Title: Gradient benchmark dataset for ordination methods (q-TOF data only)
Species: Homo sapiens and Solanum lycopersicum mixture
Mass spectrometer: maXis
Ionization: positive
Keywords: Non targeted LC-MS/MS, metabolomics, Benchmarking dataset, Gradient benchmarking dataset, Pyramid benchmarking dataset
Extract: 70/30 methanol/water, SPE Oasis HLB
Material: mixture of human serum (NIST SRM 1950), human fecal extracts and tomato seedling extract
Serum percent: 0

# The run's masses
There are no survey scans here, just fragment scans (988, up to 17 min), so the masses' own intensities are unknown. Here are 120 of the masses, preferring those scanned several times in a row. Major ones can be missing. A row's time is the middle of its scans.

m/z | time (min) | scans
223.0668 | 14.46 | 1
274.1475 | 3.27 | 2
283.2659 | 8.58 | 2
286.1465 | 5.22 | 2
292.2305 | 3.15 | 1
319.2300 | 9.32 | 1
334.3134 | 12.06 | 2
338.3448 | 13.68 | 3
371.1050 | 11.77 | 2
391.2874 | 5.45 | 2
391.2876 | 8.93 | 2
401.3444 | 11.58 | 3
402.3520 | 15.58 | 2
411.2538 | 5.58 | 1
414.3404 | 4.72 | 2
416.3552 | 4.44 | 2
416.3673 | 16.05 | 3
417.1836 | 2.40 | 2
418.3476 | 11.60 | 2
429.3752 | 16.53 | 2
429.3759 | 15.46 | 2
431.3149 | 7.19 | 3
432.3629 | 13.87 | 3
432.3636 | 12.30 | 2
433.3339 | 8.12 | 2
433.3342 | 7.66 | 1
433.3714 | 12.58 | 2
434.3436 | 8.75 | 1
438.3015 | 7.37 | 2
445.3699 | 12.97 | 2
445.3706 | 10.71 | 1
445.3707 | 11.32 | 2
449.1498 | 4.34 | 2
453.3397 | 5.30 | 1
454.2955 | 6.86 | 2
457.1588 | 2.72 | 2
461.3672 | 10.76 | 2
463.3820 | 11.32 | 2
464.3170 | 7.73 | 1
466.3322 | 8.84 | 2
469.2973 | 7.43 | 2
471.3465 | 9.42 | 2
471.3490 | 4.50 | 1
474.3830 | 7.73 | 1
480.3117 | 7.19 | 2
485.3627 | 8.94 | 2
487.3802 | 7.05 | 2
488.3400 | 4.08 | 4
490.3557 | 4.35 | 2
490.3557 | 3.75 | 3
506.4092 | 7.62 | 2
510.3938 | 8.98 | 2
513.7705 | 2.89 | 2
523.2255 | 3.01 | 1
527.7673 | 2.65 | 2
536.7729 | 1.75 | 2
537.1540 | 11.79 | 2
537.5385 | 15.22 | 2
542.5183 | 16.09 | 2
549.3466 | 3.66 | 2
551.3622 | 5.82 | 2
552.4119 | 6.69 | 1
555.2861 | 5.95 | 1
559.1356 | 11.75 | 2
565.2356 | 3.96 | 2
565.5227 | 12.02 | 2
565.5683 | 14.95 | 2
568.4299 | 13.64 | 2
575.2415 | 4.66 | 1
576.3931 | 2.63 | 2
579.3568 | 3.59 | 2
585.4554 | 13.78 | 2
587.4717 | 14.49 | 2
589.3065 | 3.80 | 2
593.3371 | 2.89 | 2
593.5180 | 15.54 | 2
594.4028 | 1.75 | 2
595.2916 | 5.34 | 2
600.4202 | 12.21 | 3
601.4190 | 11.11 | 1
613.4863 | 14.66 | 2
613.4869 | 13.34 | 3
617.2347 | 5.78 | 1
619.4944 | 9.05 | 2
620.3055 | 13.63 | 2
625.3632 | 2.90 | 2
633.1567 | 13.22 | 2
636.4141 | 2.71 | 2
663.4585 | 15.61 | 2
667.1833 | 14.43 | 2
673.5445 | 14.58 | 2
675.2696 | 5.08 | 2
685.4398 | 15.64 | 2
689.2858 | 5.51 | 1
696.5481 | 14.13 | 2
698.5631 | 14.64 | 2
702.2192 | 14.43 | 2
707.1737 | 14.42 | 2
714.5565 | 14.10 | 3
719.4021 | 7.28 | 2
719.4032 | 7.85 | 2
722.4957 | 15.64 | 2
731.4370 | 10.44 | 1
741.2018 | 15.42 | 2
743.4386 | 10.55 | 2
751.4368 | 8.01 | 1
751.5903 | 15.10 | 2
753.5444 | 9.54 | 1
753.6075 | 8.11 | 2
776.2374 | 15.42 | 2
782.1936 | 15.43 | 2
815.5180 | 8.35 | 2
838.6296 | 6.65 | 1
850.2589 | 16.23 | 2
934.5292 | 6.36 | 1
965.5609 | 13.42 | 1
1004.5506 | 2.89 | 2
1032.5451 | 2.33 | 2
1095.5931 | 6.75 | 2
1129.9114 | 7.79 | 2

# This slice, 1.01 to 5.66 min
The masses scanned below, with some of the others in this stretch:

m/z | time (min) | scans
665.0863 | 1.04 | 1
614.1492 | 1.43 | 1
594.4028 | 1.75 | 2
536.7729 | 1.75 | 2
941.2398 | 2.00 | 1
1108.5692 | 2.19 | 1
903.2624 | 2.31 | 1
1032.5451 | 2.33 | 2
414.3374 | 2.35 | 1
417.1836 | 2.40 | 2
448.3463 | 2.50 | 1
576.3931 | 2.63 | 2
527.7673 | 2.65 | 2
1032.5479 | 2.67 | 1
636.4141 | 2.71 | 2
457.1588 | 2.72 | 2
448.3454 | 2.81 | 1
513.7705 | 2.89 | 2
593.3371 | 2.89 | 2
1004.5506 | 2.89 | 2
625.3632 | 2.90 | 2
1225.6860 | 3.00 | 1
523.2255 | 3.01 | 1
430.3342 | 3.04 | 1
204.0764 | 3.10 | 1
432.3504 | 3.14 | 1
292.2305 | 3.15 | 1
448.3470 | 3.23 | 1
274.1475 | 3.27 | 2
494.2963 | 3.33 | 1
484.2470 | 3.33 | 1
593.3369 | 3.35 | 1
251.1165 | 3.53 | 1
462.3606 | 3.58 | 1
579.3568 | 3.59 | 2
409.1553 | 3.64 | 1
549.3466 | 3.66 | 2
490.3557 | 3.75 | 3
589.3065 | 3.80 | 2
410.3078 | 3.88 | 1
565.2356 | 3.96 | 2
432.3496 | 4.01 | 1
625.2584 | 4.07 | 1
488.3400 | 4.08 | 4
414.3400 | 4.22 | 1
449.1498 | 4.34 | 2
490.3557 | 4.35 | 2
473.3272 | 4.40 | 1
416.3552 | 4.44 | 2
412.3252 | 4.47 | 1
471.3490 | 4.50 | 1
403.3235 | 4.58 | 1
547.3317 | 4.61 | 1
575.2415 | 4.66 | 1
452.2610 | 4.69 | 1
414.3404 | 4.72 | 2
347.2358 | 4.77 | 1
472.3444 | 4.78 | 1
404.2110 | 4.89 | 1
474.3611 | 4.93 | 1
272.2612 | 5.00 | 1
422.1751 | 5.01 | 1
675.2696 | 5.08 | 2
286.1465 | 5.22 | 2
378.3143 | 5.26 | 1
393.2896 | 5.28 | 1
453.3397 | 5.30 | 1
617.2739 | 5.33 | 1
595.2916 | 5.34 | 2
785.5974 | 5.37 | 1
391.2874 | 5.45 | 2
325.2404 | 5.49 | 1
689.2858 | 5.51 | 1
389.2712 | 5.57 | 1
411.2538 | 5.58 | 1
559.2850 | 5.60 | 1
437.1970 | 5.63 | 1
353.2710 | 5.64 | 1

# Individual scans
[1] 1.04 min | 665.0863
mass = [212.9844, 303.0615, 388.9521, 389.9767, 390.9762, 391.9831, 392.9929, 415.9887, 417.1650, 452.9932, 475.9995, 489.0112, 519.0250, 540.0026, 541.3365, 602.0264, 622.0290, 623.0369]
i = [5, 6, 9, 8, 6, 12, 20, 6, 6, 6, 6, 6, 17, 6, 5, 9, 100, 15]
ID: Precursor loses C3H6 to 623.0369, C6H10O4 to 519.0250. No confident formula. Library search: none.

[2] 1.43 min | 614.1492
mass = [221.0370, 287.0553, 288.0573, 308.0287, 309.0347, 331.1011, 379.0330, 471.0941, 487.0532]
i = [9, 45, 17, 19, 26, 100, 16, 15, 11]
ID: Ranked ion formulas (unconfirmed): C22H29N3NaO16+ 0.48. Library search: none.

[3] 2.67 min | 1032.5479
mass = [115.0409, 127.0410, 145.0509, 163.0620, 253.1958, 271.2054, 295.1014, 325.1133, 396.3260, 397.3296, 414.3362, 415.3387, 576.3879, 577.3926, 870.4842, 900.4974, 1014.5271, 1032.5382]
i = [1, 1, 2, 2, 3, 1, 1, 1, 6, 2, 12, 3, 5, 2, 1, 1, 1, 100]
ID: Ion formula C50H82NO21+; adduct and structure open. Estimated probability 1.00.
Peaks:
  m/z 145.0509 C6H9O4+
  m/z 163.0620 C6H11O5+
  m/z 253.1958 C19H25+
  m/z 1032.5382 C50H82NO21+ (precursor)

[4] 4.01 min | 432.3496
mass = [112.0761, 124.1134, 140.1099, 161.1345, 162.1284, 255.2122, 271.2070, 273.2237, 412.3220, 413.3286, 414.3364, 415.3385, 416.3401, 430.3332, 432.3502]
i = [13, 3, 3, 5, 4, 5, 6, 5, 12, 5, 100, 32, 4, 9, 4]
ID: Ion formula C27H46NO3+; adduct and structure open. A better scan would help confirm this.

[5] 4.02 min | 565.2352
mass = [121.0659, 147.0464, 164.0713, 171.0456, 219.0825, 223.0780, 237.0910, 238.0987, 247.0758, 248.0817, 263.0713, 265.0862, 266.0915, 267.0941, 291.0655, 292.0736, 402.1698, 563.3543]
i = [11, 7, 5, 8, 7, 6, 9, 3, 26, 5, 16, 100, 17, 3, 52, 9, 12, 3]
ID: Best ion formula, uncertain: C34H33N2O6+. A better scan would help confirm this.

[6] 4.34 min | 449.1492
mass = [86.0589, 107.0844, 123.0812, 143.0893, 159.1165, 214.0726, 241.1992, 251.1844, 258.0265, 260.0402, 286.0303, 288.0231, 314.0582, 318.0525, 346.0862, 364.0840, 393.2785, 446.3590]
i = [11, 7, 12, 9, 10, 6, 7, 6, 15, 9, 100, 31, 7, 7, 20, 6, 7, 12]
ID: Best ion formula, uncertain: C22H26ClN2O6+. A better scan would help confirm this. Some main peaks are unassigned, so the spectrum may be mixed.

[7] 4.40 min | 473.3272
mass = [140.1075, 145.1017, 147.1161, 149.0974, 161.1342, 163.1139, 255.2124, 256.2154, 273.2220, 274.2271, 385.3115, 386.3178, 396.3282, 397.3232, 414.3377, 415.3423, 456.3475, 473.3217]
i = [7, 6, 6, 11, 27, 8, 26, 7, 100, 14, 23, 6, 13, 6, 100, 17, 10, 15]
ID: Low-mass fragments fit 161.1342 C12H17+, 149.0974 C10H13O+, 145.1017 C11H13+. No confident formula. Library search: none.

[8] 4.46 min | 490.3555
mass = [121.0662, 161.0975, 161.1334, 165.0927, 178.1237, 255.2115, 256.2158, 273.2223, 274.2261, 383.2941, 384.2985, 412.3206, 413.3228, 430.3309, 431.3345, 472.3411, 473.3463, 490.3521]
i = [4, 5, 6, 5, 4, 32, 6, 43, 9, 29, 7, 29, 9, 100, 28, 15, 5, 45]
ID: Low-mass fragments fit 165.0927 C10H13O2+, 161.1334 C12H17+. No confident formula. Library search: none.

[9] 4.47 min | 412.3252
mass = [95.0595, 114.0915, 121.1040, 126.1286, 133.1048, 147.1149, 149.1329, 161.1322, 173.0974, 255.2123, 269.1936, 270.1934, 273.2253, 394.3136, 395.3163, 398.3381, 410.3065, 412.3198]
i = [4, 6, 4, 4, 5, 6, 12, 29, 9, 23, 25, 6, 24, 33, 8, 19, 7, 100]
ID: Precursor loses H2O to 394.3136. Low-mass fragments fit 149.1329 C11H17+, 126.1286 C8H16N+. No confident formula. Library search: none.

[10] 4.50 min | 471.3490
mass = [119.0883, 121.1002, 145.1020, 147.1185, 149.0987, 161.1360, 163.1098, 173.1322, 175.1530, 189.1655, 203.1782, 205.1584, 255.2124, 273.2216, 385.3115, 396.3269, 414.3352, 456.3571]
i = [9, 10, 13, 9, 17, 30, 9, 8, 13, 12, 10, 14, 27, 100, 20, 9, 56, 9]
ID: Low-mass fragments fit 147.1185 C11H15+, 145.1020 C11H13+. No confident formula. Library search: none.

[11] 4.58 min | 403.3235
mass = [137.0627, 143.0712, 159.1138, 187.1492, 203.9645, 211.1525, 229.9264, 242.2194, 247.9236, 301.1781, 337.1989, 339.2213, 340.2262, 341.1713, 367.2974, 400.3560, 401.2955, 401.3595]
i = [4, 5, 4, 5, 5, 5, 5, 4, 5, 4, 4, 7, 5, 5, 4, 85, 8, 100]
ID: Ion formula C26H43O3+; adduct and structure open. A better scan would help confirm this. Some main peaks are unassigned, so the spectrum may be mixed.

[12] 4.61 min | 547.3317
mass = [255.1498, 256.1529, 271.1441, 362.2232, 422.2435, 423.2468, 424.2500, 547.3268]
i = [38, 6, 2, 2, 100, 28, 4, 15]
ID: Likely formula C32H42N4O4 ([M+H]+, ion C32H43N4O4+).

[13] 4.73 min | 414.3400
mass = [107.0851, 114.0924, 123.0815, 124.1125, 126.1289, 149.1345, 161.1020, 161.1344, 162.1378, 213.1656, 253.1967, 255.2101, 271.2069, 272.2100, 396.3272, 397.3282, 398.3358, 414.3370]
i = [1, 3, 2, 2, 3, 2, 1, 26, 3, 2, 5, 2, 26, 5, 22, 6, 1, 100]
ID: Tentatively Solasodine, CC1CCC2(NC1)OC1CC3C4CC=C5CC(O)CCC5(C)C4CCC3(C)C1C2C (C27H43NO2, [M+H]+). Estimated probability 0.60. Likely class: Steroids and steroid derivatives.
Candidates for C27H43NO2 [M+H]+, with the chance of each:
  Solasodine, CC1CCC2(NC1)OC1CC3C4CC=C5CC(O)CCC5(C)C4CCC3(C)C1C2C, p=0.60
  CC1CCC2(NC1)OC1CC3C4CCC5CCC=C(O)C5(C)C4CCC3(C)C1C2C, p=0.06
  not listed, p=0.34
Peaks:
  m/z 114.0924 C6H12NO+
  m/z 123.0815 C8H11O+
  m/z 124.1125 C8H14N+
  m/z 126.1289 C8H16N+
  m/z 161.1344 C12H17+
  m/z 213.1656 C16H21+
  m/z 253.1967 C19H25+ (C8H19NO2 lost)
  m/z 271.2069 C19H27O+ (C8H17NO lost)
  m/z 396.3272 C27H42NO+ (H2O lost)
  m/z 414.3370 C27H44NO2+ (precursor)

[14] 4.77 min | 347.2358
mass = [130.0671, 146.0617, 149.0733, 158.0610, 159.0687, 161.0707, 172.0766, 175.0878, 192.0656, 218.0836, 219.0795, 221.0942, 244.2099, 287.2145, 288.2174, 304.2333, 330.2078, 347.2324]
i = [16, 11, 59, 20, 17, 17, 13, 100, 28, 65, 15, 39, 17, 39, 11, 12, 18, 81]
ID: Precursor loses NH3 to 330.2078, C2H4O2 to 287.2145. No confident formula. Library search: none.

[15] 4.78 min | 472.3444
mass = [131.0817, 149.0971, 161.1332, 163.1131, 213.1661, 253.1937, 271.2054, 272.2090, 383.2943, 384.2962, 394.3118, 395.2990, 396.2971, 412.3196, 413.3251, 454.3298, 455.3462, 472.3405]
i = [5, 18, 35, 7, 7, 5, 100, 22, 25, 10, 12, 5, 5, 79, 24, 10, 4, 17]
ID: Low-mass fragments fit 163.1131 C11H15O+, 161.1332 C12H17+, 149.0971 C10H13O+, 131.0817 C5H11N2O2+. No confident formula. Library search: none.

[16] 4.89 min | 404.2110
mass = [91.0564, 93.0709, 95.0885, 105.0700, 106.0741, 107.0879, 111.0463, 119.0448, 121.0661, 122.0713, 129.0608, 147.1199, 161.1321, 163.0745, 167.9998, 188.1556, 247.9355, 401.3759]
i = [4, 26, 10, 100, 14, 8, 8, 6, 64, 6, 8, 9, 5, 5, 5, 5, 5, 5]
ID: Likely formula C22H26O6 ([M+NH4]+, ion C22H30NO6+). A better scan would help confirm this. Estimated probability 0.86.
Candidates for C22H26O6 [M+NH4]+, with the chance of each:
  Cc1ccc(C2OC3COC(c4ccc(C)cc4)OC3C(C(O)CO)O2)cc1, p=0.28
  Cc1ccc(C2OCC(C3OC(c4ccc(C)cc4)OC3C(O)CO)O2)cc1, p=0.09
  Cc1ccc(C2OCC(C(O)C(O)C3COC(c4ccc(C)cc4)O3)O2)cc1, p=0.08
  Cc1ccc(COC2OC3COC(c4ccc(C)cc4)OC3C(O)C2O)cc1, p=0.06
  CC1(c2ccccc2)OC2COC(C)(c3ccccc3)OC2C(C(O)CO)O1, p=0.04
  not listed, p=0.45
Peaks:
  m/z 93.0709 C7H9+
  m/z 105.0700 C8H9+
  m/z 121.0661 C8H9O+

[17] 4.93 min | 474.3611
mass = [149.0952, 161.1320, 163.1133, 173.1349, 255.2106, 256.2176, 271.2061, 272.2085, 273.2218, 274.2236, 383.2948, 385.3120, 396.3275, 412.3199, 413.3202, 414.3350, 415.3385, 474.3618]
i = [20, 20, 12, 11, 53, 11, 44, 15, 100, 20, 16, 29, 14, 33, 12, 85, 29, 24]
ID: Ion formula C29H48NO4+; adduct and structure open. A better scan would help confirm this.

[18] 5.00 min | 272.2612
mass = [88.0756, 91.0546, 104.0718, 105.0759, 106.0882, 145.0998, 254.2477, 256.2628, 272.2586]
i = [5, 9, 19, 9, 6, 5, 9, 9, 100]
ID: Likely formula C16H33NO2 ([M+H]+, ion C16H34NO2+).

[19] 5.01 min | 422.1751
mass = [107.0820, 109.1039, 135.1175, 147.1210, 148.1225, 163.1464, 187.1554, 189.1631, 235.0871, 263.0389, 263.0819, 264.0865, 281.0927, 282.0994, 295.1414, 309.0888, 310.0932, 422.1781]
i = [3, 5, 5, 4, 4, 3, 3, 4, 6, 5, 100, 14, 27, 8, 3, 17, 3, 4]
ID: Likely formula C23H23N3O5 ([M+H]+, ion C23H24N3O5+). Estimated probability 0.87.
Candidates for C23H23N3O5 [M+H]+, with the chance of each:
  CC(C)CC(NC(=O)c1cc2c([nH]c3ccccc32)c(-c2ccc(CO)o2)n1)C(=O)O (in silico), p=0.11
  CCC(C)C(NC(=O)c1cc2c([nH]c3ccccc32)c(-c2ccc(CO)o2)n1)C(=O)O (in silico), p=0.08
  not listed, p=0.81
Peaks:
  m/z 135.1175 C10H15+
  m/z 235.0871 C15H11N2O+ (C8H13NO4 lost)
  m/z 263.0819 C16H11N2O2+ (C7H13NO3 lost)
  m/z 281.0927 C16H13N2O3+ (C7H11NO2 lost)
  m/z 309.0888 C17H13N2O4+ (C6H11NO lost)
  m/z 422.1781 C23H24N3O5+ (precursor)

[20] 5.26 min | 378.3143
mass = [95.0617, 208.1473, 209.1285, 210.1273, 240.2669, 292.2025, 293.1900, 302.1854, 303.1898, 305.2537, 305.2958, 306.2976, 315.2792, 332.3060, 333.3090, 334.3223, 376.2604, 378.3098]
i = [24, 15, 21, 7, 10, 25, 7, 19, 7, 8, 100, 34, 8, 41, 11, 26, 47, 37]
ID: Best ion formula, uncertain: C22H40N3O2+. Estimated probability 0.59.
Candidates for C22H39N3O2 [M+H]+, with the chance of each:
  CCCCCCC=CCCCCCCCCNC(Cc1cnc[nH]1)C(=O)O (in silico), p=0.18
  not listed, p=0.82
Peaks:
  m/z 95.0617 C5H7N2+
  m/z 208.1473 C13H20O2+•
  m/z 292.2025 C16H26N3O2+ (C6H14 lost)
  m/z 305.2958 C20H37N2+ (C2H3NO2 lost)
  m/z 334.3223 C21H40N3+ (CO2 lost)
  m/z 378.3098 C22H40N3O2+ (precursor)

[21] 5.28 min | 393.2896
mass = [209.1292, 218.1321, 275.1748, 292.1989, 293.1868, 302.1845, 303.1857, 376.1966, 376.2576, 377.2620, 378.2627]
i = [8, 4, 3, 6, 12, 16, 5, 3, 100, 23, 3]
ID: Best ion formula, uncertain: C21H37N4O3+. This ion alone may not settle the call.

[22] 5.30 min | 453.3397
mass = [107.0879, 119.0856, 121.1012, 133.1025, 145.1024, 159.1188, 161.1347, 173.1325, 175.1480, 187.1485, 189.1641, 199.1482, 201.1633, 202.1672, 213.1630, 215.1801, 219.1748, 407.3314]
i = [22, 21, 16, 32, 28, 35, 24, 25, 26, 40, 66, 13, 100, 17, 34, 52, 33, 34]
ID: Ion formula C30H45O3+; adduct and structure open. A better scan would help confirm this.

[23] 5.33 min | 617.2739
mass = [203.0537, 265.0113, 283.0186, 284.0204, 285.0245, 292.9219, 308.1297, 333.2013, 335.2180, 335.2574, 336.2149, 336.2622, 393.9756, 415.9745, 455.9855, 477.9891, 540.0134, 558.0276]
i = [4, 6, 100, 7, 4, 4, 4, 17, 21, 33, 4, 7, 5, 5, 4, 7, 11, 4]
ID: Likely formula C27H47O12P ([M+Na]+, ion C27H47NaO12P+). Estimated probability 0.91. Likely class: Glycerophospholipids. A better scan would help confirm this.
Peaks:
  m/z 335.2574 C19H36NaO3+

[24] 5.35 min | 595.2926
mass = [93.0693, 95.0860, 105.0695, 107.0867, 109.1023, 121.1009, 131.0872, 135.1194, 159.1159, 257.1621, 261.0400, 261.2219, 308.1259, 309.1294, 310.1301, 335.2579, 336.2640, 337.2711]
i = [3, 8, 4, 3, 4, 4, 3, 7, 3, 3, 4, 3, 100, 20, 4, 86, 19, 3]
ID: Appears at about the same time as scan 23, and the two masses fit one molecule, C27H47O12P, as [M+Na]+ there and [M+H]+ here. The ion is then C27H48O12P+.

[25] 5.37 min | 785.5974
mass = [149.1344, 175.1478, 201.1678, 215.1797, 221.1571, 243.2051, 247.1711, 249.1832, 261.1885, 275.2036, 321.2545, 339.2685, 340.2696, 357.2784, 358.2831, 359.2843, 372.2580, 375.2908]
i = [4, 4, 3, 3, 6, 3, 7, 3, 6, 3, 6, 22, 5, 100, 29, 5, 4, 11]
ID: Ion formula C48H81O8+; adduct and structure open. A better scan would help confirm this.

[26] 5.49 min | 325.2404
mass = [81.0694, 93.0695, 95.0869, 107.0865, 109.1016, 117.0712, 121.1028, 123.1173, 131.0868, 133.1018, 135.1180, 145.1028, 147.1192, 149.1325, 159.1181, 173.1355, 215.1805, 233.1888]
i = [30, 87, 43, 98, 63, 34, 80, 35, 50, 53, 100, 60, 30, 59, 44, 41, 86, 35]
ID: A weak lead: MG 16:3, C19H32O4, [M+H]+. Estimated probability 0.70.
Peaks:
  m/z 81.0694 C6H9+
  m/z 95.0869 C7H11+
  m/z 107.0865 C8H11+
  m/z 109.1016 C8H13+
  m/z 117.0712 C9H9+
  m/z 121.1028 C9H13+
  m/z 123.1173 C9H15+
  m/z 131.0868 C10H11+
  m/z 133.1018 C10H13+ (C9H20O4 lost)
  m/z 135.1180 C10H15+ (C9H18O4 lost)
  m/z 145.1028 C11H13+
  m/z 149.1325 C11H17+ (C8H16O4 lost)
  m/z 159.1181 C12H15+
  m/z 215.1805 C16H23+

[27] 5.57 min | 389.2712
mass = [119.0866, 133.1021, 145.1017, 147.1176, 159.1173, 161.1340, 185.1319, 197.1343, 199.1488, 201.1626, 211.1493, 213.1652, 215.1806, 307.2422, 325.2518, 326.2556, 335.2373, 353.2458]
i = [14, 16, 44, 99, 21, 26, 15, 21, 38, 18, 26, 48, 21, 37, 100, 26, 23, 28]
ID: Ion formula C24H37O4+; adduct and structure open. Estimated probability 1.00. Likely class: Steroids and steroid derivatives.
Peaks:
  m/z 119.0866 C9H11+
  m/z 133.1021 C10H13+
  m/z 145.1017 C11H13+
  m/z 147.1176 C11H15+
  m/z 159.1173 C12H15+
  m/z 161.1340 C12H17+
  m/z 197.1343 C15H17+ (C9H20O4 lost)
  m/z 199.1488 C15H19+ (C9H18O4 lost)
  m/z 211.1493 C16H19+ (C8H18O4 lost)
  m/z 213.1652 C16H21+ (C8H16O4 lost)
  m/z 215.1806 C16H23+ (C8H14O4 lost)

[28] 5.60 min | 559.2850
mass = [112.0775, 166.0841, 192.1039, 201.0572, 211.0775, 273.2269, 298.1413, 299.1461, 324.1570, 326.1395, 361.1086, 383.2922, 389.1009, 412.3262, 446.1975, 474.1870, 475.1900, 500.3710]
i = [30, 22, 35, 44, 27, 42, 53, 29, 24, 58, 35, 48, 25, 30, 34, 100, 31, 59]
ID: No confident formula. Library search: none.

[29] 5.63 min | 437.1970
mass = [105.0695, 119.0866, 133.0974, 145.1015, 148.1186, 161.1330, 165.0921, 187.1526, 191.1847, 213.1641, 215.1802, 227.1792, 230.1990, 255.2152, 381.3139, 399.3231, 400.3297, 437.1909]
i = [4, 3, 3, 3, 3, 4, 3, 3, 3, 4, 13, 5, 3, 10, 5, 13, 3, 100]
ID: Low-mass fragments fit 161.1330 C12H17+, 145.1015 C11H13+, 133.0974 C5H13N2O2+, 119.0866 C9H11+. No confident formula. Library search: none.

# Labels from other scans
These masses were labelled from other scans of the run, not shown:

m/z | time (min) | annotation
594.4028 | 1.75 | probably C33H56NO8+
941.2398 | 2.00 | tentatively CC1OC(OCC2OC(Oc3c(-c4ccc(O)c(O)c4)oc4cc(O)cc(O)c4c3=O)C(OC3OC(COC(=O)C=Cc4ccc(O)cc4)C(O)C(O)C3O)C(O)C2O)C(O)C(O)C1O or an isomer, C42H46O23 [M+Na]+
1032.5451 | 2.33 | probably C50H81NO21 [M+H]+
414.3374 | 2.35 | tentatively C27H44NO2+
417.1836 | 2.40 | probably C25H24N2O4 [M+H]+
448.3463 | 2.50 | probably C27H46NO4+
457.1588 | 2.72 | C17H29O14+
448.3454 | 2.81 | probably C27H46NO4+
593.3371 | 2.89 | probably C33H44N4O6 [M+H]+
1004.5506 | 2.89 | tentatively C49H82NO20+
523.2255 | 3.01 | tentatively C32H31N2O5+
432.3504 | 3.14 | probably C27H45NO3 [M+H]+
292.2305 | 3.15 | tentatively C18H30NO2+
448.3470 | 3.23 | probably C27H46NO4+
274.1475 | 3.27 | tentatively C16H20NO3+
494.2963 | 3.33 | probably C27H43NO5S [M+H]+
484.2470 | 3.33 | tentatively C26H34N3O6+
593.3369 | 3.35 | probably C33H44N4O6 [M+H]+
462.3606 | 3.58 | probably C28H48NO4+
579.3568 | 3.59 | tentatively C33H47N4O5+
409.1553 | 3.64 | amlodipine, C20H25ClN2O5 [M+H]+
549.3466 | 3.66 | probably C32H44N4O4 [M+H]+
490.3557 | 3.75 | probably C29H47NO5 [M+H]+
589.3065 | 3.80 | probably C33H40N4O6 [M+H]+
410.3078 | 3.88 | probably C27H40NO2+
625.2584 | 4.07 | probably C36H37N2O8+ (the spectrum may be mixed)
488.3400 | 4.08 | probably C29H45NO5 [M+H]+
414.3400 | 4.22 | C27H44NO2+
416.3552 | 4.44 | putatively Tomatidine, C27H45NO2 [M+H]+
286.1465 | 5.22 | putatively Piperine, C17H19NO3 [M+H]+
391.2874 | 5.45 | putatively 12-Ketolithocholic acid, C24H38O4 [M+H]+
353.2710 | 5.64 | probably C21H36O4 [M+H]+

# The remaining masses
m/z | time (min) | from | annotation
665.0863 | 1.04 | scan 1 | not assigned
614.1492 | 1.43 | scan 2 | not assigned
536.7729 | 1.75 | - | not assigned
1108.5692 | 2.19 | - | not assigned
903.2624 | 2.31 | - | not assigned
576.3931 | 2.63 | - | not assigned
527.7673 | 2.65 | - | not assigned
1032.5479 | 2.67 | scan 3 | C50H82NO21+
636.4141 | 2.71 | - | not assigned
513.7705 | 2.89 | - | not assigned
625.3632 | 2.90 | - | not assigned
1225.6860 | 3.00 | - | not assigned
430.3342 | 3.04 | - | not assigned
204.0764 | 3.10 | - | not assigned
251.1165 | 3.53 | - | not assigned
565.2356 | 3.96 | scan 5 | tentatively C34H33N2O6+
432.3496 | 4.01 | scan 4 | probably C27H46NO3+
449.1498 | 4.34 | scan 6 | tentatively C22H26ClN2O6+ (the spectrum may be mixed)
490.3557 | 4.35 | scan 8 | not assigned
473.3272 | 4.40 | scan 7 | not assigned
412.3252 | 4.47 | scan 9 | not assigned
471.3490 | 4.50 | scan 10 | not assigned
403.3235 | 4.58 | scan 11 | probably C26H43O3+ (the spectrum may be mixed)
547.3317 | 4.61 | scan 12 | probably C32H42N4O4 [M+H]+
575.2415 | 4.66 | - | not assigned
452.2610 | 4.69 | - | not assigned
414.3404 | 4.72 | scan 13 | tentatively Solasodine, C27H43NO2 [M+H]+
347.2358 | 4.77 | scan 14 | not assigned
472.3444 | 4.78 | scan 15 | not assigned
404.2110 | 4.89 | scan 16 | probably C22H26O6 [M+NH4]+
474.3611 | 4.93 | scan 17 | probably C29H48NO4+
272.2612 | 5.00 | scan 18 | probably C16H33NO2 [M+H]+
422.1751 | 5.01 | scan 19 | probably C23H23N3O5 [M+H]+
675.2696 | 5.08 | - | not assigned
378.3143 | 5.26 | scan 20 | tentatively C22H40N3O2+
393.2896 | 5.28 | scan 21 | tentatively C21H37N4O3+
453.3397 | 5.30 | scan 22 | probably C30H45O3+
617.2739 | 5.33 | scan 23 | probably C27H47O12P [M+Na]+
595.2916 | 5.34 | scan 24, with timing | probably [M+H]+ of the molecule that gives 617.2739 (C27H47O12P)
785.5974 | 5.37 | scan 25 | probably C48H81O8+
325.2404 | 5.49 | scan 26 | tentatively MG 16:3, C19H32O4 [M+H]+
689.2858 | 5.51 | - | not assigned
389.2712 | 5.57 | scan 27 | C24H37O4+
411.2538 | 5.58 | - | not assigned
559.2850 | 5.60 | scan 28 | not assigned
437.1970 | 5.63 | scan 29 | not assigned

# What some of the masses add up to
- At 5.33 min, 2 masses probably come from one molecule, C27H47O12P: 617.2739 [M+Na]+ and 595.2916 [M+H]+.